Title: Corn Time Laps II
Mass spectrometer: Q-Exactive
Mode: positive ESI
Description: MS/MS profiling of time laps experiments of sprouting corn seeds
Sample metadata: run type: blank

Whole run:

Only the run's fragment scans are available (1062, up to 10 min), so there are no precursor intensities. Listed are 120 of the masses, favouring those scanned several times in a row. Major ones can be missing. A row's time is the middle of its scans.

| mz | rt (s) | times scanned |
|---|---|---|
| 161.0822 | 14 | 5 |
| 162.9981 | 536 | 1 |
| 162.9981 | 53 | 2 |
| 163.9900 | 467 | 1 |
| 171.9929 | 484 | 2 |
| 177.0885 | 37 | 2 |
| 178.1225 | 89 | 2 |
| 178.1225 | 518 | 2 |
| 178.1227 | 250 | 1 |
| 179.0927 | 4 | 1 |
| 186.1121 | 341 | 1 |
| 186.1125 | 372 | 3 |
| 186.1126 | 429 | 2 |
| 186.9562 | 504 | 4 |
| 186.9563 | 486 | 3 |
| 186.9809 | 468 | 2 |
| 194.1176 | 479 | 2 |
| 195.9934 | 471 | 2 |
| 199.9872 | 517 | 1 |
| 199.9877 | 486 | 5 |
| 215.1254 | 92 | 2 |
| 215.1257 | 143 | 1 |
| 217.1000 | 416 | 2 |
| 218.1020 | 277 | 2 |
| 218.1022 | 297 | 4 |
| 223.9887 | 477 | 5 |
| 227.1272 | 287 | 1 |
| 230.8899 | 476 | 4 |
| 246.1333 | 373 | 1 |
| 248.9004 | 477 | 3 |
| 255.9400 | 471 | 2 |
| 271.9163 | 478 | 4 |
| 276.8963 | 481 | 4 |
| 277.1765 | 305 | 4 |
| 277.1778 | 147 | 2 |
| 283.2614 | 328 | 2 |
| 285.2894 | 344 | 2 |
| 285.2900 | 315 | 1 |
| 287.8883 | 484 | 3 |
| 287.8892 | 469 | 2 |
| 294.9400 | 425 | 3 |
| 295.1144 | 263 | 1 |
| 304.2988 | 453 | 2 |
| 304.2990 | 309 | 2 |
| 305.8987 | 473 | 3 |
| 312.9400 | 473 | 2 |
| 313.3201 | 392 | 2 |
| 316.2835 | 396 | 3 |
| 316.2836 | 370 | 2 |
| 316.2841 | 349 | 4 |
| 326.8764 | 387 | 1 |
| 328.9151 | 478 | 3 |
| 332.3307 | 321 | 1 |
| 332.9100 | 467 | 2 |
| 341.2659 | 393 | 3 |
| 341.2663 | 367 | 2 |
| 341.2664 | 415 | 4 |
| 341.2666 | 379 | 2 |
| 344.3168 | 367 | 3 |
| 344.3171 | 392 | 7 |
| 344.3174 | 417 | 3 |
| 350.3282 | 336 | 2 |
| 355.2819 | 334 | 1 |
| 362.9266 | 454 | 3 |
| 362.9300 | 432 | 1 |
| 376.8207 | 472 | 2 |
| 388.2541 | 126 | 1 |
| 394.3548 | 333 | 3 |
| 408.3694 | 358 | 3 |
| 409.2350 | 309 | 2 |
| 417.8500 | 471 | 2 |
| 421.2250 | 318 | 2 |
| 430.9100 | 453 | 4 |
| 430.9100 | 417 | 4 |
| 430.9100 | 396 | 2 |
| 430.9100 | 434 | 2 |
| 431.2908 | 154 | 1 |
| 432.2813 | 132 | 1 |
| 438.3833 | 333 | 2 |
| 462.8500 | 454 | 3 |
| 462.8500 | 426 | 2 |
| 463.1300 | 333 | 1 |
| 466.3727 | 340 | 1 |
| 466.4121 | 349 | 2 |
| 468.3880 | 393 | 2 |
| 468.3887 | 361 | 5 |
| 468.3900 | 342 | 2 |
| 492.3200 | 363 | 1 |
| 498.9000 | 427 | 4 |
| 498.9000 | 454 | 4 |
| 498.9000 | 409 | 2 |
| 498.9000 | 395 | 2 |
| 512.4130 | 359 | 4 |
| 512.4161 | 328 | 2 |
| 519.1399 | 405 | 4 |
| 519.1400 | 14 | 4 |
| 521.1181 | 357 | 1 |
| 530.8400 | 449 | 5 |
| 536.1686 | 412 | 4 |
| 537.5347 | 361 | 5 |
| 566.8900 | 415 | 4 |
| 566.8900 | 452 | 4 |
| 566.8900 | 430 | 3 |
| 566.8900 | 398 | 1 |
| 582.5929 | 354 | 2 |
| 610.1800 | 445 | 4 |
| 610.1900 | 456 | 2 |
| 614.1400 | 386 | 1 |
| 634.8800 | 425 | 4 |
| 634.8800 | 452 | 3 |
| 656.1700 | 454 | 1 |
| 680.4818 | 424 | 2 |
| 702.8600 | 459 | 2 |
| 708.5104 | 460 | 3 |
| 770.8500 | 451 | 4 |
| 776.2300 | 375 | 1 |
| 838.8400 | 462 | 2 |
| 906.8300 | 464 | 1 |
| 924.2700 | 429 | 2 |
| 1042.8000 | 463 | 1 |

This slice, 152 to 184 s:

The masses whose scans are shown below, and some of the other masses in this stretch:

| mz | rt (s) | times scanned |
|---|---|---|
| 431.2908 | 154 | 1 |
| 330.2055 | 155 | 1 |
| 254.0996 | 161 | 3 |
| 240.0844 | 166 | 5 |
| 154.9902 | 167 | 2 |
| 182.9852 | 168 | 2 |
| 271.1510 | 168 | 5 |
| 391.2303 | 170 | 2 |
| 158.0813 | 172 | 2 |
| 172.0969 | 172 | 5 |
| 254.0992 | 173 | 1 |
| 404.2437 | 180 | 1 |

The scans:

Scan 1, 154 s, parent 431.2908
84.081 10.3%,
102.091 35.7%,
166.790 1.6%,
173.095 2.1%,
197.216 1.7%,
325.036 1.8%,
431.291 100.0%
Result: C25H39N2O4+; most likely C25H38N2O4 as [M+H]+. No structure assigned. Likely class: Benzene and substituted derivatives.
Assigned peaks: 84.081: C5H10N+ | 102.091: C5H12NO+ | 173.095: C12H13O+ | 431.291: C25H39N2O4+ precursor
Chance of each structure for C25H38N2O4 [M+H]+: CN(C)CC(O)COc1ccc(C(C)(C)c2ccc(OCC(O)CN(C)C)cc2)cc1 0.45 | CCNCC(O)COc1ccc(C(C)(C)c2ccc(OCC(O)CNCC)cc2)cc1 (in silico) 0.05 | other 0.50

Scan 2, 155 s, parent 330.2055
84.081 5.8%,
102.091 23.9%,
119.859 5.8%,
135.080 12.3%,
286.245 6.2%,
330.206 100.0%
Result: C20H28NO3+; most likely C20H27NO3 as [M+H]+. No structure assigned.
Assigned peaks: 84.081: C5H10N+ | 102.091: C5H12NO+ | 135.080: C9H11O+ | 330.206: C20H28NO3+ precursor
Chance of each structure for C20H27NO3 [M+H]+: COc1cccc(CCc2ccccc2OCC(O)CN(C)C)c1 0.37 | CN(C)CC(O)COc1ccc(C(C)(C)c2ccc(O)cc2)cc1 0.13 | COc1cccc(CCc2ccccc2OC(C(C)O)N(C)C)c1 0.07 | COc1cccc(C(C)c2ccccc2OCC(O)CN(C)C)c1 0.03 | other 0.40

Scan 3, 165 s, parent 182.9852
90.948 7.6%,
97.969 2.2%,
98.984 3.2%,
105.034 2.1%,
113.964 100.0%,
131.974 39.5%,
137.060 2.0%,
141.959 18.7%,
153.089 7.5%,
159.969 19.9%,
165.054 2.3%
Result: Reads as inorganic or metal-containing ion.

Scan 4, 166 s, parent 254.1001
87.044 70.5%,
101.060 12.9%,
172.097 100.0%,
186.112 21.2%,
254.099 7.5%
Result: [M+Na]+ of C10H17NO5; best candidate, uncertain: 2-[acetyl(2-acetyloxyethyl)amino]ethyl acetate, CC(=O)OCCN(CCOC(C)=O)C(C)=O. Likely class: Carboxylic acids and derivatives.
Assigned peaks: 87.044: C4H7O2+ | 101.060: C5H9O2+ | 172.097: C8H14NO3+ (loss of C2H3NaO2) | 186.112: C9H16NO3+ (loss of CHNaO2) | 254.099: C10H17NNaO5+ precursor
Chance of each structure for C10H17NO5 [M+Na]+: 2-[acetyl(2-acetyloxyethyl)amino]ethyl acetate, CC(=O)OCCN(CCOC(C)=O)C(C)=O 0.65 | other 0.35

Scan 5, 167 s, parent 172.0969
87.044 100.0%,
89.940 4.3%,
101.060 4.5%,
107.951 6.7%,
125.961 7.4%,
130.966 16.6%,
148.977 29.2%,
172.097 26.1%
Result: Tentative composition C8H14NO3+. Possibly formed in the source.
Assigned peaks: 87.044: C4H7O2+ (loss of C4H7NO) | 101.060: C5H9O2+ (loss of C3H5NO) | 172.097: C8H14NO3+ precursor

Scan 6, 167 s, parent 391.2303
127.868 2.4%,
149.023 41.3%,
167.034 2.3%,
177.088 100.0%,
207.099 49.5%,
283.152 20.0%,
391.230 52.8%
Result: [M+H]+ of C15H30N6O6, probably Hexa(methoxymethyl)melamine, COCN(COC)c1nc(N(COC)COC)nc(N(COC)COC)n1. Likely class: Organonitrogen compounds.
Assigned peaks: 149.023: C8H5O3+ | 283.152: C13H21N3O4+• | 391.230: C15H31N6O6+ precursor
Chance of each structure for C15H30N6O6 [M+H]+: Hexa(methoxymethyl)melamine, COCN(COC)c1nc(N(COC)COC)nc(N(COC)COC)n1 0.79 | other 0.21

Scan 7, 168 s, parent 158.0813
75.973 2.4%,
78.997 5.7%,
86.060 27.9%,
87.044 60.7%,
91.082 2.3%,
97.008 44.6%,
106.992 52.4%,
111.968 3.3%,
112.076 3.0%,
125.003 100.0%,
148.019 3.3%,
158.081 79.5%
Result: Tentative composition C7H12NO3+. Much of the strong signal is not assigned to this ion.

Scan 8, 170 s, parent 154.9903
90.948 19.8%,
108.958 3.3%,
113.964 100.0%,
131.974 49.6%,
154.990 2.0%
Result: Reads as inorganic or metal-containing ion.

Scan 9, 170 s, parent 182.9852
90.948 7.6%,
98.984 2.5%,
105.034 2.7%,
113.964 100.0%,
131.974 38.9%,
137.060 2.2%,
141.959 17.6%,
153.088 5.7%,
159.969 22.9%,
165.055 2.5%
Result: Reads as inorganic or metal-containing ion.

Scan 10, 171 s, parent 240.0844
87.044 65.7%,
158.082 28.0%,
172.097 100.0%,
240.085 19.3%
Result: Tentative composition C9H15NNaO5+. Another ion of the same compound would help confirm this.
Assigned peaks: 87.044: C4H7O2+ | 158.082: C7H12NO3+ (loss of C2H3NaO2) | 172.097: C8H14NO3+ (loss of CHNaO2) | 240.085: C9H15NNaO5+ precursor

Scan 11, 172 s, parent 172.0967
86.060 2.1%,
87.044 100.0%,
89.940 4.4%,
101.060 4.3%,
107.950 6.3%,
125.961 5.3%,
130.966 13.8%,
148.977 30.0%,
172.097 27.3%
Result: Tentative composition C8H14NO3+. This scan alone may not settle the call.
Assigned peaks: 87.044: C4H7O2+ (loss of C4H7NO) | 101.060: C5H9O2+ (loss of C3H5NO) | 172.097: C8H14NO3+ precursor

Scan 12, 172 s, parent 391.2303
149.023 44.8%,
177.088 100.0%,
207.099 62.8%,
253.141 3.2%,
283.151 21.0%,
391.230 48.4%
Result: [M+H]+ of C15H30N6O6, probably Hexa(methoxymethyl)melamine, COCN(COC)c1nc(N(COC)COC)nc(N(COC)COC)n1. Likely class: Organonitrogen compounds.
Assigned peaks: 149.023: C8H5O3+ | 391.230: C15H31N6O6+ precursor
Chance of each structure for C15H30N6O6 [M+H]+: Hexa(methoxymethyl)melamine, COCN(COC)c1nc(N(COC)COC)nc(N(COC)COC)n1 0.79 | other 0.21

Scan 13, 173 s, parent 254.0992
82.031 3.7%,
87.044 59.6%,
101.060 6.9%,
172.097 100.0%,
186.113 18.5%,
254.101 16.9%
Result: [M+Na]+ of C10H17NO5; best candidate, uncertain: 2-[acetyl(2-acetyloxyethyl)amino]ethyl acetate, CC(=O)OCCN(CCOC(C)=O)C(C)=O.
Assigned peaks: 87.044: C4H7O2+ | 101.060: C5H9O2+ | 172.097: C8H14NO3+ (loss of C2H3NaO2) | 186.113: C9H16NO3+ (loss of CHNaO2) | 254.101: C10H17NNaO5+ precursor
Chance of each structure for C10H17NO5 [M+Na]+: 2-[acetyl(2-acetyloxyethyl)amino]ethyl acetate, CC(=O)OCCN(CCOC(C)=O)C(C)=O 0.65 | other 0.35

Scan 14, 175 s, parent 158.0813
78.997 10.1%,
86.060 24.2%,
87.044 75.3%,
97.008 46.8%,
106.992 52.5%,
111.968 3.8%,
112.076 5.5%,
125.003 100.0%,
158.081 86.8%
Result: Tentative composition C7H12NO3+. Much of the strong signal is not assigned to this ion.

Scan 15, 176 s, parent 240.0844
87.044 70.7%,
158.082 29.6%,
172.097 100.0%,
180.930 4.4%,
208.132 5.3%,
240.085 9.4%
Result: Tentative composition C9H15NNaO5+. Another ion of the same compound would help confirm this.
Assigned peaks: 87.044: C4H7O2+ | 158.082: C7H12NO3+ (loss of C2H3NaO2) | 172.097: C8H14NO3+ (loss of CHNaO2) | 240.085: C9H15NNaO5+ precursor

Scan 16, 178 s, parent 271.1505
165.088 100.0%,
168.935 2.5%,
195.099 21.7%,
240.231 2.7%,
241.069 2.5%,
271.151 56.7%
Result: Tentative formulas, best first: C9H23N2O7+ 0.25.

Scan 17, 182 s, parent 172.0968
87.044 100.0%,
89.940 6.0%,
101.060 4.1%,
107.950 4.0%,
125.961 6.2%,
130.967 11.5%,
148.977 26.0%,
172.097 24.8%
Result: Tentative composition C8H14NO3+. This scan alone may not settle the call.
Assigned peaks: 87.044: C4H7O2+ (loss of C4H7NO) | 101.060: C5H9O2+ (loss of C3H5NO) | 172.097: C8H14NO3+ precursor

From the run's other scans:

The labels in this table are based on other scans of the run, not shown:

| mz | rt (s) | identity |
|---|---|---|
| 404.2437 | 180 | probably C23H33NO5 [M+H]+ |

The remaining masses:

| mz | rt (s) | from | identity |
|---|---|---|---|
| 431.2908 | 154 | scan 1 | probably C25H38N2O4 [M+H]+ |
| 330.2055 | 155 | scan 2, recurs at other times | probably C20H27NO3 [M+H]+ (perhaps background, or a peak's tail) |
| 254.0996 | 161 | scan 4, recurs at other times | tentatively 2-[acetyl(2-acetyloxyethyl)amino]ethyl acetate, C10H17NO5 [M+Na]+, usually a lab contaminant (perhaps background, or a peak's tail) |
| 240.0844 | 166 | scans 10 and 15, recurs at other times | tentatively C9H15NNaO5+ (perhaps background, or a peak's tail) |
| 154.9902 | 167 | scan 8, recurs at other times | probably an inorganic or metal-containing ion (perhaps background, or a peak's tail) |
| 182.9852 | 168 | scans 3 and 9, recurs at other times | probably an inorganic or metal-containing ion (perhaps background, or a peak's tail) |
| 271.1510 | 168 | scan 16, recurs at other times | unlabelled (perhaps background, or a peak's tail) |
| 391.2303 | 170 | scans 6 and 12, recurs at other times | likely Hexa(methoxymethyl)melamine, C15H30N6O6 [M+H]+, usually a lab contaminant (perhaps background, or a peak's tail) |
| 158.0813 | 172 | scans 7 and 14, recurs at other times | tentatively C7H12NO3+ (the spectrum may be mixed) (perhaps background, or a peak's tail) |
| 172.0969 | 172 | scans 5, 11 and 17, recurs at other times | tentatively C8H14NO3+ (perhaps background, or a peak's tail) |
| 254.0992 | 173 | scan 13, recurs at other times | tentatively 2-[acetyl(2-acetyloxyethyl)amino]ethyl acetate, C10H17NO5 [M+Na]+, usually a lab contaminant (perhaps background, or a peak's tail) |